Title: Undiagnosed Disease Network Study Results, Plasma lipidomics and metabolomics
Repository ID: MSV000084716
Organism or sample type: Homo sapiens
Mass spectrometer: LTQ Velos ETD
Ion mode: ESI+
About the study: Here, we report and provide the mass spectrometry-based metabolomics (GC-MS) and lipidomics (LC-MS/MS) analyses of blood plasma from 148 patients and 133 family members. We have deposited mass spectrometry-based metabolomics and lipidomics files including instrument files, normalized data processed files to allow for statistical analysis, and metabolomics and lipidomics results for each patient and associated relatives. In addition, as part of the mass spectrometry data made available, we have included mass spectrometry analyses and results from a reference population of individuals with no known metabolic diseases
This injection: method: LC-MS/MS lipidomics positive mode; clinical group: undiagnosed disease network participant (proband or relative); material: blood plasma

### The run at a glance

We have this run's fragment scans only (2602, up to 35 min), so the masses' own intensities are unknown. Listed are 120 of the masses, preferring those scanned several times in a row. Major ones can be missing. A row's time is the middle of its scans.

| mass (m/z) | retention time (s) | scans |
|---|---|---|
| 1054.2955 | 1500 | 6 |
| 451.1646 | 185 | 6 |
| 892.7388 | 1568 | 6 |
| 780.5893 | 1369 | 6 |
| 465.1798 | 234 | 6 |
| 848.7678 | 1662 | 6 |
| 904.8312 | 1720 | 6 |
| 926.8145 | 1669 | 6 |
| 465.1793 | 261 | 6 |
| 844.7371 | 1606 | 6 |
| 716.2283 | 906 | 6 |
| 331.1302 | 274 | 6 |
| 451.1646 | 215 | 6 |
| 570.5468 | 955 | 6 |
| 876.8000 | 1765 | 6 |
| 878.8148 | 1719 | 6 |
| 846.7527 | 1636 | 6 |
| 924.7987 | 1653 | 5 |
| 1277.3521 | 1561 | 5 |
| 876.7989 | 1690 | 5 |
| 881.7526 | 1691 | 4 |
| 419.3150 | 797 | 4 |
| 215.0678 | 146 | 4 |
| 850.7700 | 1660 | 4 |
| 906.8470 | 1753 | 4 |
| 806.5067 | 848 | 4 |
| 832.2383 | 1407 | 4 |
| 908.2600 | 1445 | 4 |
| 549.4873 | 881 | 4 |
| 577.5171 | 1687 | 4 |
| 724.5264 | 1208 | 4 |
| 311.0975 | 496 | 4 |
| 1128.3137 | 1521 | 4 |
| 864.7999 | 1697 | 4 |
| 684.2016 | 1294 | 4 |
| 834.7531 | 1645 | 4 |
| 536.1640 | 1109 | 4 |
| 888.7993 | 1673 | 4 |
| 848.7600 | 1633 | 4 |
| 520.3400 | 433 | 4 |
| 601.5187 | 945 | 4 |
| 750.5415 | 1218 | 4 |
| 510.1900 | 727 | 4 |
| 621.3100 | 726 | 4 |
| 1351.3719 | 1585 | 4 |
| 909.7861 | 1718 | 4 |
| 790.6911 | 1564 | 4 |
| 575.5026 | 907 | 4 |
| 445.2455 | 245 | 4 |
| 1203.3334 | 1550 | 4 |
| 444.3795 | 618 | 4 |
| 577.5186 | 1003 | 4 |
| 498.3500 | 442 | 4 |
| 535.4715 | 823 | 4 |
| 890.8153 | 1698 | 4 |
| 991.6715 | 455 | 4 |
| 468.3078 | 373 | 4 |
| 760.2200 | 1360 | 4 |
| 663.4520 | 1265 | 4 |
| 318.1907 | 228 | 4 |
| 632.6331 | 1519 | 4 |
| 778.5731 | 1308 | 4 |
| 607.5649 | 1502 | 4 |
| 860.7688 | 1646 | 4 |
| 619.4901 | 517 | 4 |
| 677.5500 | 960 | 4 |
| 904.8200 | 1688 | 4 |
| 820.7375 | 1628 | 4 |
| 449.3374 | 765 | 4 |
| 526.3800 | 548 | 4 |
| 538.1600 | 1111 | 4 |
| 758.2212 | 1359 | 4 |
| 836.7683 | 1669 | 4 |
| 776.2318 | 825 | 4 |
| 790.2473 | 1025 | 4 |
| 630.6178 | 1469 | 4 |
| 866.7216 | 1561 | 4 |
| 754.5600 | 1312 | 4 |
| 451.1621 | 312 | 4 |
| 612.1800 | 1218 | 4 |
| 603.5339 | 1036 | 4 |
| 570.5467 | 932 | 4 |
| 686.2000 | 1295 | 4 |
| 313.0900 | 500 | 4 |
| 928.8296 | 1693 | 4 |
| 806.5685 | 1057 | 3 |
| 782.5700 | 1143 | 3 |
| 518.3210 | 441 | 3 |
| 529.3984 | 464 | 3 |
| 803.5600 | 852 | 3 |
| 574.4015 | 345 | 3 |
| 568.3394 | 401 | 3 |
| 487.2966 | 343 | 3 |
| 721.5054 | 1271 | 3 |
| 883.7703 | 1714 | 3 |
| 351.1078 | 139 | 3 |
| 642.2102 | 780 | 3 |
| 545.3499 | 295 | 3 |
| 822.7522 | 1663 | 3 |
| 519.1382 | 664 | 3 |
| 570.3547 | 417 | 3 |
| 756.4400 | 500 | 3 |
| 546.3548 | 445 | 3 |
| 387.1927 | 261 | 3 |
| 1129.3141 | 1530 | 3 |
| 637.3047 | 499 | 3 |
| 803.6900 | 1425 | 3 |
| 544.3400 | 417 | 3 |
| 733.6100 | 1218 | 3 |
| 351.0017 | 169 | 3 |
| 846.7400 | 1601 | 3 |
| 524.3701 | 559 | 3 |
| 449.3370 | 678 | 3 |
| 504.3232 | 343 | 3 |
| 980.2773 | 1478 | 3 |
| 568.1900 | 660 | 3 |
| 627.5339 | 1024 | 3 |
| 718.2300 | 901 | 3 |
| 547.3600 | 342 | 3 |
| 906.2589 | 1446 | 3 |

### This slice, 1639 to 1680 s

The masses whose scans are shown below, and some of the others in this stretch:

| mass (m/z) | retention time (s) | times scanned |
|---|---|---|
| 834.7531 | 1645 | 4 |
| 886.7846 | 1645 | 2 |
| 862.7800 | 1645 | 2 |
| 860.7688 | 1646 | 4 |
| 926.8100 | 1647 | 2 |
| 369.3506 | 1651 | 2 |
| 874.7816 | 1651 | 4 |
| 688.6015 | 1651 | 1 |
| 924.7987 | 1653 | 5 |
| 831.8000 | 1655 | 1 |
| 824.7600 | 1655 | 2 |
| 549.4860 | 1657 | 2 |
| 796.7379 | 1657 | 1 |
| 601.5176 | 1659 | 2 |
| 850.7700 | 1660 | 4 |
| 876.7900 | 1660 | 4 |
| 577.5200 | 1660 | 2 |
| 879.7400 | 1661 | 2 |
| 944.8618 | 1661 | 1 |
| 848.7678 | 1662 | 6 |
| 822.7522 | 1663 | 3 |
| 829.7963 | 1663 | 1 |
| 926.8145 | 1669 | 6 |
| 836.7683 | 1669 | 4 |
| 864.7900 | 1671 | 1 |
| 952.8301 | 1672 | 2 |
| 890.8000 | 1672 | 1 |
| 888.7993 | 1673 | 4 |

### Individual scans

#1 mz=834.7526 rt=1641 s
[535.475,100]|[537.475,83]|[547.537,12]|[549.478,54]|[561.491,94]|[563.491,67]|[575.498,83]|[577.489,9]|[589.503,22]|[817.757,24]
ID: Composition C52H100NO6+; not identified further.

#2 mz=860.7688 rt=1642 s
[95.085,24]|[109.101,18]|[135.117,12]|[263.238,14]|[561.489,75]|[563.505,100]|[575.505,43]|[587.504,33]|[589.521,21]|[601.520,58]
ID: triacylglycerol; TG 51:3; C54H98O6; [M+NH4]+.
Peak assignments:
95.085: C7H11+
109.101: C8H13+
135.117: C10H15+
263.238: C18H31O+
561.489: C36H65O4+
563.505: C36H67O4+
575.505: C37H67O4+
587.504: C38H67O4+
589.521: C38H69O4+
601.520: C39H69O4+

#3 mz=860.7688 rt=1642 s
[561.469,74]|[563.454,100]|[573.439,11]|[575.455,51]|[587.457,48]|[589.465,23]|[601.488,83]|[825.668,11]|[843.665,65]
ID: Best ion formula, uncertain: C54H102NO6+. This scan alone may not settle the call. Much of the strong signal is not assigned to this ion.

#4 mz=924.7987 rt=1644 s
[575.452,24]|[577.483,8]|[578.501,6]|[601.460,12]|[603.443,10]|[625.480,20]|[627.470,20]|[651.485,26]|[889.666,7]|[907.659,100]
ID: Composition C59H106NO6+; not identified further. This scan alone may not settle the call. Much of the strong signal is not assigned to this ion.

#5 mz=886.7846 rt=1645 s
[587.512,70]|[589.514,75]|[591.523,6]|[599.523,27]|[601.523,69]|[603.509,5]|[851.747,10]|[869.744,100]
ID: Composition C56H104NO6+; not identified further.

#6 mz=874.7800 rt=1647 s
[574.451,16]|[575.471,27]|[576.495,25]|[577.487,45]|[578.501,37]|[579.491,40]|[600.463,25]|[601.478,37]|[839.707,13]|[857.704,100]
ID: Best ion formula, uncertain: C55H104NO6+. This scan alone may not settle the call. Much of the strong signal is not assigned to this ion.

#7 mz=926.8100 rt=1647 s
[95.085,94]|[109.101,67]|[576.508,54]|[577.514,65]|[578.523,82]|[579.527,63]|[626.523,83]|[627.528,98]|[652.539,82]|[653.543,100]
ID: Composition C59H106NO6+; not identified further. The selected precursor is its M+2 isotope peak.

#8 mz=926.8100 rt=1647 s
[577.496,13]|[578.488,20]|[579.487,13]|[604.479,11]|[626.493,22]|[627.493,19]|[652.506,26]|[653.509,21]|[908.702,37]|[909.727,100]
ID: Best ion formula, uncertain: C59H106NO6+. The selected precursor is its M+2 isotope peak.

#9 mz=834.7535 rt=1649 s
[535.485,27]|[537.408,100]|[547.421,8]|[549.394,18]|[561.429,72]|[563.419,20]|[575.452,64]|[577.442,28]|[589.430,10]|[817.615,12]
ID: Best ion formula, uncertain: C52H100NO6+. Much of the strong signal is not assigned to this ion.

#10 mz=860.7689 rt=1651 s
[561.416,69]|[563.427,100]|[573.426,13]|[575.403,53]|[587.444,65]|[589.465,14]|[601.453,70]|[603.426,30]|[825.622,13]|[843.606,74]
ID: Best ion formula, uncertain: C54H102NO6+. Much of the strong signal is not assigned to this ion.

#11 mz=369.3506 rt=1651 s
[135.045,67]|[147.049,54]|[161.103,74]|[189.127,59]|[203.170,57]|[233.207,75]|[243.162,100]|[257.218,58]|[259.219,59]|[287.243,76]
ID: Composition C27H45+; not identified further. This scan alone may not settle the call. Much of the strong signal is not assigned to this ion.

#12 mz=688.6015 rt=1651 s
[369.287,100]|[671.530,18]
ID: Best ion formula, uncertain: C47H78NO2+. This scan alone may not settle the call. Much of the strong signal is not assigned to this ion.

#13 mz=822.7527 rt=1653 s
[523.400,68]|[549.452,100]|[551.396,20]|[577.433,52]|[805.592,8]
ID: Best ion formula, uncertain: C51H100NO6+. Much of the strong signal is not assigned to this ion.

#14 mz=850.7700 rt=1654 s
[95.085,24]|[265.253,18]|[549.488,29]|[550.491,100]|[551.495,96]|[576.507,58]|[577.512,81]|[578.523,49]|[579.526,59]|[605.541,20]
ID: Fragments with one fitting formula: 95.085 C7H11+.

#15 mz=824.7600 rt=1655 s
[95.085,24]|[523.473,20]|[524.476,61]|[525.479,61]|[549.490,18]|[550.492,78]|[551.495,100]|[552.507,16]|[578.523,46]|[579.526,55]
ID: Best ion formula, uncertain: C51H100NO6+. The selected precursor is its M+2 isotope peak.

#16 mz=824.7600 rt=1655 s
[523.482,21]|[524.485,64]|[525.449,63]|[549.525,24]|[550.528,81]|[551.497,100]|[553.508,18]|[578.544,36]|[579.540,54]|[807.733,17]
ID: Composition C51H100NO6+; not identified further. The selected precursor is its M+2 isotope peak.

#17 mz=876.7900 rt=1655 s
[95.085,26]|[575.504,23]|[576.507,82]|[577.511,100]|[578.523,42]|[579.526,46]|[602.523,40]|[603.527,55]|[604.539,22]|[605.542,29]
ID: Best ion formula, uncertain: C55H104NO6+. The selected precursor is its M+2 isotope peak.

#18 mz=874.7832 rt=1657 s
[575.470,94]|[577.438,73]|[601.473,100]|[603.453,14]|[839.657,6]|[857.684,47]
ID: Best ion formula, uncertain: C55H104NO6+. This scan alone may not settle the call.

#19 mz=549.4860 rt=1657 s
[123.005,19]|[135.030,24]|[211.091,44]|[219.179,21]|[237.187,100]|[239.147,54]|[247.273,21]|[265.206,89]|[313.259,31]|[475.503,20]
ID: Composition C35H65O4+; not identified further. This scan alone may not settle the call. Much of the strong signal is not assigned to this ion.

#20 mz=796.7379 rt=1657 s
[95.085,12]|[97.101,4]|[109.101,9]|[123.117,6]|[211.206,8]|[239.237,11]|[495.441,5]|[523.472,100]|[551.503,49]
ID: triacylglycerol; TG 46:0; C49H94O6; [M+NH4]+. Sum composition; the individual chains are not resolved.
Peak assignments:
95.085: C7H11+
97.101: C7H13+
109.101: C8H13+
123.117: C9H15+
211.206: C14H27O+
239.237: C16H31O+
495.441: C31H59O4+
523.472: C33H63O4+
551.503: C35H67O4+

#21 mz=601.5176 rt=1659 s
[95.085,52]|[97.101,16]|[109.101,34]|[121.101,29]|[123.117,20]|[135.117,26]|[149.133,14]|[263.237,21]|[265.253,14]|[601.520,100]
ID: Best ion formula, uncertain: C39H69O4+.
Peak assignments:
95.085: C7H11+
97.101: C7H13+
109.101: C8H13+
121.101: C9H13+
123.117: C9H15+
135.117: C10H15+
149.133: C11H17+
263.237: C18H31O+
265.253: C18H33O+
601.520: C39H69O4+ (precursor)

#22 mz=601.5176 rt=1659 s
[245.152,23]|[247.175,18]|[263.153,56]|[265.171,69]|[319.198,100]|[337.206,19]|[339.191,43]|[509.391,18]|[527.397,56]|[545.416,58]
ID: Best ion formula, uncertain: C39H69O4+. This scan alone may not settle the call. Much of the strong signal is not assigned to this ion.

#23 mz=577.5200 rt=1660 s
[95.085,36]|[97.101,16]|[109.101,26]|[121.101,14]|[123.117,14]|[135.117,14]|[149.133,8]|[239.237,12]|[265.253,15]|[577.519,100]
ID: Composition C37H69O4+; not identified further. Likely class: Glycerolipids.
Peak assignments:
95.085: C7H11+
97.101: C7H13+
109.101: C8H13+
121.101: C9H13+
123.117: C9H15+
135.117: C10H15+
149.133: C11H17+
239.237: C16H31O+
265.253: C18H33O+
577.519: C37H69O4+ (precursor)

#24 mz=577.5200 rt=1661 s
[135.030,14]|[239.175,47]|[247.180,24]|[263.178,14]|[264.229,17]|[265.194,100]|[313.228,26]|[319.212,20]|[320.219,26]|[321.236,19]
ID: Composition C37H69O4+; not identified further. This scan alone may not settle the call.

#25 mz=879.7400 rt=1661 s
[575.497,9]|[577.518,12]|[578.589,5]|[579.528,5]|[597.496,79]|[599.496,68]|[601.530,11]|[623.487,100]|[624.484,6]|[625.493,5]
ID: Composition C55H100NaO6+; not identified further. This scan alone may not settle the call.

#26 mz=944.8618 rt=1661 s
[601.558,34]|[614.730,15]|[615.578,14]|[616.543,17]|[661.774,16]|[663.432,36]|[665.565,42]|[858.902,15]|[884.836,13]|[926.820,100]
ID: Best ion formula, uncertain: C60H114NO6+.

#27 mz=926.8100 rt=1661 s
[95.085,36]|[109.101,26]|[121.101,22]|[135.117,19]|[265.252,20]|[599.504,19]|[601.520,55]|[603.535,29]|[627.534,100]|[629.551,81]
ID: Best ion formula, uncertain: C59H108NO6+.
Peak assignments:
95.085: C7H11+
109.101: C8H13+
121.101: C9H13+
135.117: C10H15+
265.252: C18H33O+
599.504: C39H67O4+
601.520: C39H69O4+
603.535: C39H71O4+
627.534: C41H71O4+
629.551: C41H73O4+

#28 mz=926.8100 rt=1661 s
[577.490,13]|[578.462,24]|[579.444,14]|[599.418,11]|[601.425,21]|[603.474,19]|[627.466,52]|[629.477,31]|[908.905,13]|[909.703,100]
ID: Best ion formula, uncertain: C59H106NO6+. The selected precursor is its M+2 isotope peak.

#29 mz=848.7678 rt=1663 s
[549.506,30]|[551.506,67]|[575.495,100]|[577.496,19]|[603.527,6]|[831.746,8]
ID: Composition C53H102NO6+; not identified further.

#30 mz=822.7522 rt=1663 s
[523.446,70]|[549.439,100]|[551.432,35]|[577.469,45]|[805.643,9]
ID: Best ion formula, uncertain: C51H100NO6+. This scan alone may not settle the call. Much of the strong signal is not assigned to this ion.

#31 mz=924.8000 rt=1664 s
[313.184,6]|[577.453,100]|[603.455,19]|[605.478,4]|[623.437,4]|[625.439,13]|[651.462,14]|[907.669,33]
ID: Composition C59H106NO6+; not identified further. This scan alone may not settle the call. Much of the strong signal is not assigned to this ion.

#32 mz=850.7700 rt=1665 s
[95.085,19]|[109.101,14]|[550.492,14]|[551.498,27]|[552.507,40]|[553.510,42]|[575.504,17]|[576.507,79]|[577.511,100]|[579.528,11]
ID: Fragments with one fitting formula: 109.101 C8H13+, 95.085 C7H11+.

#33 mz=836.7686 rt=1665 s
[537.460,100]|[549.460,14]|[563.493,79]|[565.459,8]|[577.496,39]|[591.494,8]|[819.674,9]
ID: Composition C52H102NO6+; not identified further. This scan alone may not settle the call. Much of the strong signal is not assigned to this ion.

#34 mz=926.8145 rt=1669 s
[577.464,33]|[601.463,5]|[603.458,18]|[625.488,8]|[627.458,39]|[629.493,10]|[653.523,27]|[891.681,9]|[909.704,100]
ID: Best ion formula, uncertain: C59H108NO6+. Much of the strong signal is not assigned to this ion.

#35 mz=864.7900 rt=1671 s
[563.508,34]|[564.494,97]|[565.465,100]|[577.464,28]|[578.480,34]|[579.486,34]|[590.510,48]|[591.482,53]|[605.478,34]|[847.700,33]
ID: Best ion formula, uncertain: C54H104NO6+. The selected precursor is its M+2 isotope peak.

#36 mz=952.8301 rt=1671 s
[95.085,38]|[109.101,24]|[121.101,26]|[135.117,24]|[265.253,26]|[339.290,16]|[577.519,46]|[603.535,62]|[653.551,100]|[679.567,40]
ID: Level 3: TG 58:6 | C61H106O6 | [M+NH4]+.
Peak assignments:
95.085: C7H11+
109.101: C8H13+
121.101: C9H13+
135.117: C10H15+
265.253: C18H33O+
339.290: C21H39O3+
577.519: C37H69O4+
603.535: C39H71O4+
653.551: C43H73O4+
679.567: C45H75O4+

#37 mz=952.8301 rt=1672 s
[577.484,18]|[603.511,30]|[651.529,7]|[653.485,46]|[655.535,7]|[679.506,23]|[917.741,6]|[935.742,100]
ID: Best ion formula, uncertain: C61H110NO6+. Much of the strong signal is not assigned to this ion.

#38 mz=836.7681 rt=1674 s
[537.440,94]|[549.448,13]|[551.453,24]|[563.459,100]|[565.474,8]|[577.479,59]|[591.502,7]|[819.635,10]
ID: Best ion formula, uncertain: C52H102NO6+. Much of the strong signal is not assigned to this ion.

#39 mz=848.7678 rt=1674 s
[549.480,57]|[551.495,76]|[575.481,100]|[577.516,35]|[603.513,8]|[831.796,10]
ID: Composition C53H102NO6+; not identified further. This scan alone may not settle the call.

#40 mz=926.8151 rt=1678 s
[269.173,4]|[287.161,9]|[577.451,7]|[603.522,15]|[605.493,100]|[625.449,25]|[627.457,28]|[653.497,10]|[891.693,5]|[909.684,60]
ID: Composition C59H108NO6+; not identified further. This scan alone may not settle the call. Much of the strong signal is not assigned to this ion.

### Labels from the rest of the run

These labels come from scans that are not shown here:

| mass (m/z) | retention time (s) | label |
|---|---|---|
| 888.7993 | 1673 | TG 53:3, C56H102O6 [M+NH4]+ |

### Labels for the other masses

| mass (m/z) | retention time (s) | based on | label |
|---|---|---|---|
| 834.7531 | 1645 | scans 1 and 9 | probably C52H100NO6+ |
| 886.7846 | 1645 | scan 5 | probably C56H104NO6+ |
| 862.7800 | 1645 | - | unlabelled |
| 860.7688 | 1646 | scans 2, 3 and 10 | TG 51:3, C54H98O6 [M+NH4]+ |
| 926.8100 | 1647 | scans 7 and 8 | perhaps an isotope peak of C59H106NO6+ |
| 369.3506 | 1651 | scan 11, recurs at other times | probably C27H45+ (the spectrum may be mixed) (perhaps background, or a peak's tail) |
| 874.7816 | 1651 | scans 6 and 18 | tentatively C55H104NO6+ (the spectrum may be mixed) |
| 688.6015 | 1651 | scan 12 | tentatively C47H78NO2+ (the spectrum may be mixed) |
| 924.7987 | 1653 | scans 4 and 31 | probably C59H106NO6+ (the spectrum may be mixed) |
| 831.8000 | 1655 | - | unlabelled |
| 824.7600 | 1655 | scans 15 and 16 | perhaps an isotope peak of C51H100NO6+ |
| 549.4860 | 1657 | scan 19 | probably C35H65O4+ (the spectrum may be mixed) |
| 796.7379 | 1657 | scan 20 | TG 46:0, C49H94O6 [M+NH4]+ |
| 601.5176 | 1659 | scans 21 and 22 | tentatively C39H69O4+ |
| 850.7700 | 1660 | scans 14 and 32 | unlabelled |
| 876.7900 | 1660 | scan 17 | perhaps an isotope peak of C55H104NO6+ |
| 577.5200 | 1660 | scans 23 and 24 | C37H69O4+ |
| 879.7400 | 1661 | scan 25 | probably C55H100NaO6+ |
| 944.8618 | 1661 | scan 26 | tentatively C60H114NO6+ |
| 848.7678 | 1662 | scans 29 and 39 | probably C53H102NO6+ |
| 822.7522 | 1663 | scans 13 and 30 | tentatively C51H100NO6+ (the spectrum may be mixed) |
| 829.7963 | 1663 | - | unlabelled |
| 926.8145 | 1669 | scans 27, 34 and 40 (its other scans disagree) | tentatively C59H108NO6+ |
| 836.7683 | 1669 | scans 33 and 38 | probably C52H102NO6+ (the spectrum may be mixed) |
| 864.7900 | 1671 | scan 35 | perhaps an isotope peak of C54H104NO6+ |
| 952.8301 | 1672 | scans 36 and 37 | TG 58:6, C61H106O6 [M+NH4]+ |
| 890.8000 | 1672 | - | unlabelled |